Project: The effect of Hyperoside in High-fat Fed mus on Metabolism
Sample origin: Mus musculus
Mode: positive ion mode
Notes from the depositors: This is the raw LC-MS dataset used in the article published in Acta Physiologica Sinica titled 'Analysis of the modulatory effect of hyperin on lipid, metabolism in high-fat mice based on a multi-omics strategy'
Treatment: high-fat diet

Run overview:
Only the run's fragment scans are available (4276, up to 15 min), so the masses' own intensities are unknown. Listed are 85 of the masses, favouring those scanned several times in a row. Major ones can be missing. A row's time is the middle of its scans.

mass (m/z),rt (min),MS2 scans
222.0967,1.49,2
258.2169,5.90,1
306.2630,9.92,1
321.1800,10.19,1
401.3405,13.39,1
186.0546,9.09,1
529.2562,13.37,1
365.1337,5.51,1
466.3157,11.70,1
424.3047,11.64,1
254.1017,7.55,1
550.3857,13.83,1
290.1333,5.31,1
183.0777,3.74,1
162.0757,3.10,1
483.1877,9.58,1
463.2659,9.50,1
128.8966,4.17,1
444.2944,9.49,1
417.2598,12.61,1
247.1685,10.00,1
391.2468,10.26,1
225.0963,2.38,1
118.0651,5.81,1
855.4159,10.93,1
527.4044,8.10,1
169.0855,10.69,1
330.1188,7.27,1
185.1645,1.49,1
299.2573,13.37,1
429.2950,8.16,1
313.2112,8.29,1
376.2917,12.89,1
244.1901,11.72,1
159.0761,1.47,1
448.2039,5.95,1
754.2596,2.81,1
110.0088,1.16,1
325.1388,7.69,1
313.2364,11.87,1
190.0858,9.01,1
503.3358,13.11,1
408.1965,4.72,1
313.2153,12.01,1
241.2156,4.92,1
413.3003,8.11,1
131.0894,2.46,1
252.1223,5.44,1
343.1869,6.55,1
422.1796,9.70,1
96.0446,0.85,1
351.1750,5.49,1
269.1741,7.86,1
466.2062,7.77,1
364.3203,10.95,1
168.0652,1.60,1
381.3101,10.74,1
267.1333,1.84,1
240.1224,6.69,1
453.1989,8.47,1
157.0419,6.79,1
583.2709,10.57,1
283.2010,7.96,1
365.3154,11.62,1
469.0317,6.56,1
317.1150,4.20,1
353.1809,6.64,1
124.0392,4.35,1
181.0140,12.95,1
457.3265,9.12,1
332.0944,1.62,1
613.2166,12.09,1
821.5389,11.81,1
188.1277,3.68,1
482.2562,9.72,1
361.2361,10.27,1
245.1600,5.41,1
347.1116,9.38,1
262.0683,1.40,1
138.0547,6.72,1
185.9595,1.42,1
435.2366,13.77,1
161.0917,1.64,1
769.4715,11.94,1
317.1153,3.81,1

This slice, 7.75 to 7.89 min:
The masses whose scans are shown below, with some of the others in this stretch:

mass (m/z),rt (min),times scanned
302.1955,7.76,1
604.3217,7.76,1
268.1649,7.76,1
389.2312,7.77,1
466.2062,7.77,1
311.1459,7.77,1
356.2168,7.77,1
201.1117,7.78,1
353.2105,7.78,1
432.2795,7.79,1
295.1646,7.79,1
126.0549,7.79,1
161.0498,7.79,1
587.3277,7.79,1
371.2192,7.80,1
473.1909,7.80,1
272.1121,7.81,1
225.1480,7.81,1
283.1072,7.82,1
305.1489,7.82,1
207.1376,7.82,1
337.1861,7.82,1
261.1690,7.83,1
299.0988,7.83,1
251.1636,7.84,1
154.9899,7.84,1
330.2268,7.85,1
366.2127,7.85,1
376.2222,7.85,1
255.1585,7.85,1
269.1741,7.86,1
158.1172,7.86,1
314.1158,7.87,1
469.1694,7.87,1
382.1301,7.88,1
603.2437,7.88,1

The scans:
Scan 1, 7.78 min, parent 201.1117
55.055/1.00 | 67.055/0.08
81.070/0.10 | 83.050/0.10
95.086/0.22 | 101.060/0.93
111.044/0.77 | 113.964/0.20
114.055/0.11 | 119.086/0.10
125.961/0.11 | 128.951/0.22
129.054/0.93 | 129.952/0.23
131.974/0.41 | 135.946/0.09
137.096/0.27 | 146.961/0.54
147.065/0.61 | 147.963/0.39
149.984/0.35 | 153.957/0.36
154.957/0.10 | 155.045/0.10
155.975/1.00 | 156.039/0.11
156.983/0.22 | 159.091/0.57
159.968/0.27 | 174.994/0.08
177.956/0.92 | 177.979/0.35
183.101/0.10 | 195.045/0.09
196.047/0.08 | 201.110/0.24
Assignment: Ion formula C10H17O4+; adduct and structure open.

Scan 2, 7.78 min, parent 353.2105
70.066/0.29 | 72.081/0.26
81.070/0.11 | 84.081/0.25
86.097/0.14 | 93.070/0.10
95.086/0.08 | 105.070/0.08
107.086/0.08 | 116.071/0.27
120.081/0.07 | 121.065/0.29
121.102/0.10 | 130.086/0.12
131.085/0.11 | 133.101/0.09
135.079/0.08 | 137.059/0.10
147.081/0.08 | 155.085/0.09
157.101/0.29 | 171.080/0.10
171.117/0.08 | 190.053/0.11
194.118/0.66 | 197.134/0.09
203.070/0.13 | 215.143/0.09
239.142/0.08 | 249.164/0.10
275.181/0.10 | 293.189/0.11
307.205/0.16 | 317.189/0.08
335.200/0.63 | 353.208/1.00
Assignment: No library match. Formula: undetermined. Precursor loses H2O to 335.200, 2 H2O to 317.189, CH2O2 to 307.205, C2H4O2 to 293.189. Low-mass fragments fit 171.117 C13H15+, 157.101 C12H13+, 133.101 C10H13+, 131.085 C10H11+, 130.086 C6H12NO2+, 121.102 C9H13+, 121.065 C8H9O+, 120.081 C8H10N+, 116.071 C5H10NO2+, 95.086 C7H11+, 93.070 C7H9+, 86.097 C5H12N+, 84.081 C5H10N+, 81.070 C6H9+. Possible markers: 86.097 (leucine or isoleucine immonium), 84.081 (lysine or pipecolate immonium).

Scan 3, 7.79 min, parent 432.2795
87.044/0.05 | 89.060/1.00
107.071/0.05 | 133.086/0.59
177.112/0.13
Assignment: Likely Nonaethylene glycol, OCCOCCOCCOCCOCCOCCOCCOCCOCCO (C18H38O10, [M+NH4]+). Estimated probability 0.87. Likely class: Organooxygen compounds.
Candidates for C18H38O10 [M+NH4]+, with the chance of each: Nonaethylene glycol, OCCOCCOCCOCCOCCOCCOCCOCCOCCO 0.87 | other 0.13
Fragment ions: 87.044: C4H7O2+ | 89.060: C4H9O2+ from *CCOCCO | 107.071: C4H11O3+ from *OCCOCCO | 133.086: C6H13O3+ from *CCOCCOCCO | 177.112: C8H17O4+ from *CCOCCOCCOCCO

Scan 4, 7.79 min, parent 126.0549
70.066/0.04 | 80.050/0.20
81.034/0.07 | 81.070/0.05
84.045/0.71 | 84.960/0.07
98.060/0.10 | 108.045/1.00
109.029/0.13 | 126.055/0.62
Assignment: C6H8NO2+; most likely C6H7NO2 as [M+H]+. No structure assigned. Estimated probability 0.92.
Candidates for C6H7NO2 [M+H]+, with the chance of each: 4-Aminocatechol, Nc1ccc(O)c(O)c1 0.07 | 3-aminobenzene-1,2-diol, Nc1cccc(O)c1O 0.03 | 4-aminobenzene-1,3-diol, Nc1ccc(O)cc1O 0.03 | other 0.87
Fragment ions: 70.066: C4H8N+ (loss of C2O2) | 80.050: C5H6N+ (loss of CH2O2) | 81.034: C5H5O+ (loss of CH3NO) | 84.045: C4H6NO+ (loss of C2H2O) | 98.060: C5H8NO+ (loss of CO) | 108.045: C6H6NO+ (loss of H2O) | 109.029: C6H5O2+ (loss of NH3) | 126.055: precursor

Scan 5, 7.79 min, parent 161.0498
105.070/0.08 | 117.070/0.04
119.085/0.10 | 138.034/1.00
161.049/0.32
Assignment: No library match. Formula: undetermined.

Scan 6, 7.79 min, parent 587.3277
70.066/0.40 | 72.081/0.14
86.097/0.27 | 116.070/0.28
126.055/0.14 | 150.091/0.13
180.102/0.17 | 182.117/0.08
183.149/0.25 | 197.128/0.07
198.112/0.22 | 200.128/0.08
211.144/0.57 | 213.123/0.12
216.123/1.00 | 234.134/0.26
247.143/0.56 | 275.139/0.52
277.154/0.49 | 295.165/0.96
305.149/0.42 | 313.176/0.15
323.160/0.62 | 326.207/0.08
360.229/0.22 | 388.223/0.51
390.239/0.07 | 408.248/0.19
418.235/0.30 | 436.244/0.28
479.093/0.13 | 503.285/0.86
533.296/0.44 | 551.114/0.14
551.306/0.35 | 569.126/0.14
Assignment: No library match. Formula: undetermined. Low-mass fragments fit 150.091 C9H12NO+, 126.055 C6H8NO2+, 116.070 C5H10NO2+, 86.097 C5H12N+. Possible markers: 86.097 (leucine or isoleucine immonium).

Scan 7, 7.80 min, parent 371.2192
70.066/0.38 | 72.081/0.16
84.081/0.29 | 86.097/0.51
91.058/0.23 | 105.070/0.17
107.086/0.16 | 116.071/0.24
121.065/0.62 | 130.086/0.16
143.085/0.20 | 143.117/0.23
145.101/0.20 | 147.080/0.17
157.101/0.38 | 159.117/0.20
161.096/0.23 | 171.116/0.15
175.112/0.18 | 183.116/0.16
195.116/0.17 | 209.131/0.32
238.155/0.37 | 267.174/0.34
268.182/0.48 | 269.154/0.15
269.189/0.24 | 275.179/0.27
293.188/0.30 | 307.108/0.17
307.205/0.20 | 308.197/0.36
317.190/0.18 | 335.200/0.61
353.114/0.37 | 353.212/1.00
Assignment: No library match. Formula: undetermined. Precursor loses 2 H2O to 335.200, 3 H2O to 317.190. Low-mass fragments fit 171.116 C13H15+, 159.117 C12H15+, 157.101 C12H13+, 147.080 C10H11O+, 145.101 C11H13+, 143.117 C7H15N2O+, 143.085 C11H11+, 130.086 C6H12NO2+, 121.065 C8H9O+, 116.071 C5H10NO2+, 107.086 C8H11+, 105.070 C8H9+, 86.097 C5H12N+, 84.081 C5H10N+. Possible markers: 86.097 (leucine or isoleucine immonium), 84.081 (lysine or pipecolate immonium).

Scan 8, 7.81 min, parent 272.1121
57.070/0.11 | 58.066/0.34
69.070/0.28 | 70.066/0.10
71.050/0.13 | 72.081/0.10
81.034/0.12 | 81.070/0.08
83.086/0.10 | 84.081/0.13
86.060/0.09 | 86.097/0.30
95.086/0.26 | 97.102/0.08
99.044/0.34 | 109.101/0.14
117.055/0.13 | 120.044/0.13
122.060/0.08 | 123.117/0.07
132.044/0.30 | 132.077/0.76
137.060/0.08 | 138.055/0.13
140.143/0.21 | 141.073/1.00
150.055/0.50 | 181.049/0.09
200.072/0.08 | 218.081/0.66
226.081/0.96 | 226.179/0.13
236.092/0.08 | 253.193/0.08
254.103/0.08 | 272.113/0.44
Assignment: Tentative composition C12H18NO6+. The call may need more than this one scan. Estimated probability 0.69.
Fragment ions: 57.070: C4H9+ | 58.066: C3H8N+ | 69.070: C5H9+ | 70.066: C4H8N+ | 71.050: C4H7O+ | 72.081: C4H10N+ | 81.034: C5H5O+ | 81.070: C6H9+ | 83.086: C6H11+ | 84.081: C5H10N+ | 86.060: C4H8NO+ | 86.097: C5H12N+ | 95.086: C7H11+ | 97.102: C7H13+ | 99.044: C5H7O2+ | 109.101: C8H13+ | 117.055: C5H9O3+ | 120.044: C7H6NO+ | 122.060: C7H8NO+ | 123.117: C9H15+ | 132.044: C8H6NO+ | 137.060: C8H9O2+ | 138.055: C7H8NO2+ | 140.143: C9H18N+ | 150.055: C8H8NO2+ | 181.049: C9H9O4+ (loss of C3H9NO2) | 218.081: C12H12NO3+ (loss of 3 H2O) | 236.092: C12H14NO4+ (loss of 2 H2O) | 254.103: C12H16NO5+ (loss of H2O) | 272.113: precursor

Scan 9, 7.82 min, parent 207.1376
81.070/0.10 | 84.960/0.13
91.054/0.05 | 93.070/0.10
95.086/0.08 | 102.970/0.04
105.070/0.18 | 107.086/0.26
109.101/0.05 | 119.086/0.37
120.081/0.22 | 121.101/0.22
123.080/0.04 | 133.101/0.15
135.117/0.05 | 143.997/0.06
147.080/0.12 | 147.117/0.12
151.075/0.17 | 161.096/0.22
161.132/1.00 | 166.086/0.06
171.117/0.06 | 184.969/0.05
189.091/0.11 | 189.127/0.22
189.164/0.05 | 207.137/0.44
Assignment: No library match. Ranked ion formulas (unconfirmed): C13H19O2+ 0.96. If C13H19O2+: assigned product ions: 189.127 C13H17O+, 171.117 C13H15+, 161.132 C12H17+, 161.096 C11H13O+, 151.075 C9H11O2+, 147.117 C11H15+, 147.080 C10H11O+, 135.117 C10H15+, 133.101 C10H13+, 123.080 C8H11O+, 121.101 C9H13+, 119.086 C9H11+, 109.101 C8H13+, 107.086 C8H11+, 105.070 C8H9+, 95.086 C7H11+, 93.070 C7H9+, 91.054 C7H7+, 81.070 C6H9+. Precursor loses H2O to 189.127, CH2O2 to 161.132, C2H6O to 161.096, C4H8 to 151.075.

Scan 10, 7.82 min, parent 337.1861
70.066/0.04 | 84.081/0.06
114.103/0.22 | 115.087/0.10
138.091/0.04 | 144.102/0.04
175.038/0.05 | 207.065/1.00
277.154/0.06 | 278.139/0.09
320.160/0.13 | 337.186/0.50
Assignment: [M+H]+ of C16H24N4O4; probably Sinapoylagmatine, COc1cc(C=CC(=O)NCCCCN=C(N)N)cc(OC)c1O or a near isomer. Estimated probability 0.88.
Candidates for C16H24N4O4 [M+H]+, with the chance of each: Sinapoylagmatine, COc1cc(C=CC(=O)NCCCCN=C(N)N)cc(OC)c1O 0.33 | other 0.67
Fragment ions: 70.066: C4H8N+ | 84.081: C5H10N+ | 114.103: C5H12N3+ | 115.087: C5H11N2O+ | 138.091: C8H12NO+ | 144.102: C7H14NO2+ | 175.038: C10H7O3+ | 207.065: C11H11O4+ | 277.154: C15H21N2O3+ (loss of CH4N2O) | 278.139: C15H20NO4+ (loss of CH5N3) | 320.160: C16H22N3O4+ (loss of NH3) | 337.186: precursor

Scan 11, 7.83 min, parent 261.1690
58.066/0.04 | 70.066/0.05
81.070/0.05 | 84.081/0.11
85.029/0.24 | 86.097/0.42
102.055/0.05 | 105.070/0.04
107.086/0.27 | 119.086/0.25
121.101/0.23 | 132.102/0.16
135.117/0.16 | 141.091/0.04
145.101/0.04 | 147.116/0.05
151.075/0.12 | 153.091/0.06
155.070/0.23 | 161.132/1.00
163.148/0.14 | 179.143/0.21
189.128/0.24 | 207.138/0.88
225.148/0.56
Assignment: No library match. Formula: undetermined. Precursor loses 2 H2O to 225.148, 3 H2O to 207.138. Low-mass fragments fit 121.101 C9H13+, 119.086 C9H11+, 107.086 C8H11+, 86.097 C5H12N+, 85.029 C4H5O2+. Possible markers: 86.097 (leucine or isoleucine immonium).

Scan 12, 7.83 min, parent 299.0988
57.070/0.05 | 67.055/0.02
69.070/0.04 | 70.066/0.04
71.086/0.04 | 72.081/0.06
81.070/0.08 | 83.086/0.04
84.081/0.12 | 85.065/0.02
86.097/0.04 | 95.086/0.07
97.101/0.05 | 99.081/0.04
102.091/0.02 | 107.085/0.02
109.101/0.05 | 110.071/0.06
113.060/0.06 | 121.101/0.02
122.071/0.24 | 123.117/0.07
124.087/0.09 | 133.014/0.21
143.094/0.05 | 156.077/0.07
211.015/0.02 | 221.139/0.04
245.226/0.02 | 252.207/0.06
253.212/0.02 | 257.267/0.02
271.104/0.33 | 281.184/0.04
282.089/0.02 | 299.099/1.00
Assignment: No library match. Formula: undetermined. Precursor loses CO to 271.104. Low-mass fragments fit 156.077 C6H10N3O2+, 124.087 C6H10N3+, 122.071 C6H8N3+, 113.060 C6H9O2+, 110.071 C5H8N3+, 109.101 C8H13+, 102.091 C5H12NO+, 99.081 C6H11O+, 97.101 C7H13+, 95.086 C7H11+, 85.065 C5H9O+, 83.086 C6H11+, 81.070 C6H9+, 71.086 C5H11+. Possible markers: 110.071 (histidine immonium).

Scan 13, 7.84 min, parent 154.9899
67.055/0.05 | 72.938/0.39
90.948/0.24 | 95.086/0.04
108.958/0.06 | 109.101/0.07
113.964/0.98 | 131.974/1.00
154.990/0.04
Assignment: Likely inorganic or metal-containing ion. Estimated probability 0.80.

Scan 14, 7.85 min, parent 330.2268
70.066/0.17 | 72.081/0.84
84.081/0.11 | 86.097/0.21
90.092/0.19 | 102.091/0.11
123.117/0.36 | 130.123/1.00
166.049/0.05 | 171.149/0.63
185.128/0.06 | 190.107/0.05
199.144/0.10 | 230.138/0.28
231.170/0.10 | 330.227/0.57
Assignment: Tentative composition C17H32NO5+. The call may need more than this one scan. Estimated probability 0.67.
Fragment ions: 123.117: C9H15+ | 166.049: C8H8NO3+ | 190.107: C8H16NO4+ | 230.138: C11H20NO4+ | 330.227: precursor

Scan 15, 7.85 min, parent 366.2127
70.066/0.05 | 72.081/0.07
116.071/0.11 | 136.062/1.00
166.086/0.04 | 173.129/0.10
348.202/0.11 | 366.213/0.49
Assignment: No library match. Ranked ion formulas (unconfirmed): C17H28N5O4+ 0.87. Top candidate: [M+H]+ of C17H27N5O4. If C17H28N5O4+: fragments: 173.129 C8H17N2O2+, 166.086 C9H12NO2+, 136.062 C5H6N5+, 116.071 C5H10NO2+, 72.081 C4H10N+, 70.066 C4H8N+.

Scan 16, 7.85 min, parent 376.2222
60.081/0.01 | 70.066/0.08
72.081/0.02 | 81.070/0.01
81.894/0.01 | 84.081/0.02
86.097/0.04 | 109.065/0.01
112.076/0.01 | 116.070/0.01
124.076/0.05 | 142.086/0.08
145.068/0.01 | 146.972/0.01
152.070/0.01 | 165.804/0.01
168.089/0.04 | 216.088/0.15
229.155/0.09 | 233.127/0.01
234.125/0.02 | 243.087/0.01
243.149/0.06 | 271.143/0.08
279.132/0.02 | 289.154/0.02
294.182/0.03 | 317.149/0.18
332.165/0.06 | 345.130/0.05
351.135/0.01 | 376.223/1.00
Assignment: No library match. Formula: undetermined. Precursor loses C3H9N to 317.149. Low-mass fragments fit 142.086 C7H12NO2+, 124.076 C7H10NO+, 116.070 C5H10NO2+, 112.076 C6H10NO+, 109.065 C7H9O+, 84.081 C5H10N+, 72.081 C4H10N+.

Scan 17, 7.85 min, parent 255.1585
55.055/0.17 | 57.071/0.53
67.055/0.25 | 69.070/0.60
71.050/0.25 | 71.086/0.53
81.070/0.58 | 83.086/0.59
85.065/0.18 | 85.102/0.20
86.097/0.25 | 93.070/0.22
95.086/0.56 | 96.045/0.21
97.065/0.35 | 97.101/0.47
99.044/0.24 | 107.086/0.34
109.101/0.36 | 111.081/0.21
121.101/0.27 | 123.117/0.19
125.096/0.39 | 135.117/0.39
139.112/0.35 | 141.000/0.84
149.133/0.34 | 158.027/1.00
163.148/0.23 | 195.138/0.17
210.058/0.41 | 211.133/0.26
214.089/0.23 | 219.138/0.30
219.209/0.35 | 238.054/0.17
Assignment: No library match. Formula: undetermined. Precursor loses 2 H2O to 219.138, C2H4O2 to 195.138, C5H8O4 to 123.117, C6H10O4 to 109.101. Low-mass fragments fit 163.148 C12H19+, 149.133 C11H17+, 139.112 C9H15O+, 135.117 C10H15+, 125.096 C8H13O+, 123.117 C9H15+, 121.101 C9H13+, 111.081 C7H11O+, 109.101 C8H13+, 107.086 C8H11+, 99.044 C5H7O2+, 97.101 C7H13+, 97.065 C6H9O+, 95.086 C7H11+, 93.070 C7H9+, 86.097 C5H12N+, 85.102 C6H13+, 85.065 C5H9O+, 83.086 C6H11+, 81.070 C6H9+, 71.050 C4H7O+. Possible markers: 86.097 (leucine or isoleucine immonium).

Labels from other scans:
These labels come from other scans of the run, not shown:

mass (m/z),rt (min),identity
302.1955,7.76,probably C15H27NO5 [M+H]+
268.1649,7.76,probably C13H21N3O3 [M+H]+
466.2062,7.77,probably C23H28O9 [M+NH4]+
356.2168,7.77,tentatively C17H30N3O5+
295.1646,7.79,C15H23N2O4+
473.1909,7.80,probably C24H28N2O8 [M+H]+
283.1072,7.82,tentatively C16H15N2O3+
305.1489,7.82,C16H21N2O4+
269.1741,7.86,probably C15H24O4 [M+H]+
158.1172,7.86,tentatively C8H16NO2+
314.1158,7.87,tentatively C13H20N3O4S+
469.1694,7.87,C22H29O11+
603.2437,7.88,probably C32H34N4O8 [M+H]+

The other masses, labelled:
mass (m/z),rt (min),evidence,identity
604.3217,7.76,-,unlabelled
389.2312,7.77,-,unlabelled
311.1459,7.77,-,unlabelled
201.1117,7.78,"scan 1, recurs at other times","probably C10H17O4+ (perhaps background, or a peak's tail)"
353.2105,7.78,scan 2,unlabelled
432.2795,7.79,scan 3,"likely Nonaethylene glycol, C18H38O10 [M+NH4]+, usually a lab contaminant"
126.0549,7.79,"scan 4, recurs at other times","probably C6H7NO2 [M+H]+ (perhaps background, or a peak's tail)"
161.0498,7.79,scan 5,unlabelled
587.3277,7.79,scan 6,unlabelled
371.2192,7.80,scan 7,unlabelled
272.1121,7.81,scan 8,tentatively C12H18NO6+
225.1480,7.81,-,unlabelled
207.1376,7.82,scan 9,unlabelled
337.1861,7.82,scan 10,"likely Sinapoylagmatine or an isomer, C16H24N4O4 [M+H]+"
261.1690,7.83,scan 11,unlabelled
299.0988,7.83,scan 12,unlabelled
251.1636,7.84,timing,probably [M+H-H2O]+ of the molecule that gives 269.1741 (C15H24O4)
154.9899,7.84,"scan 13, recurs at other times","probably an inorganic or metal-containing ion (perhaps background, or a peak's tail)"
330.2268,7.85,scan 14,tentatively C17H32NO5+
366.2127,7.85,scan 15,unlabelled
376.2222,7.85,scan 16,unlabelled
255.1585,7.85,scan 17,unlabelled
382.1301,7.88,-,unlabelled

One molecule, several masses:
- At 7.86 min, 2 masses probably come from one molecule, C15H24O4: 269.1741 [M+H]+ and 251.1636 [M+H-H2O]+.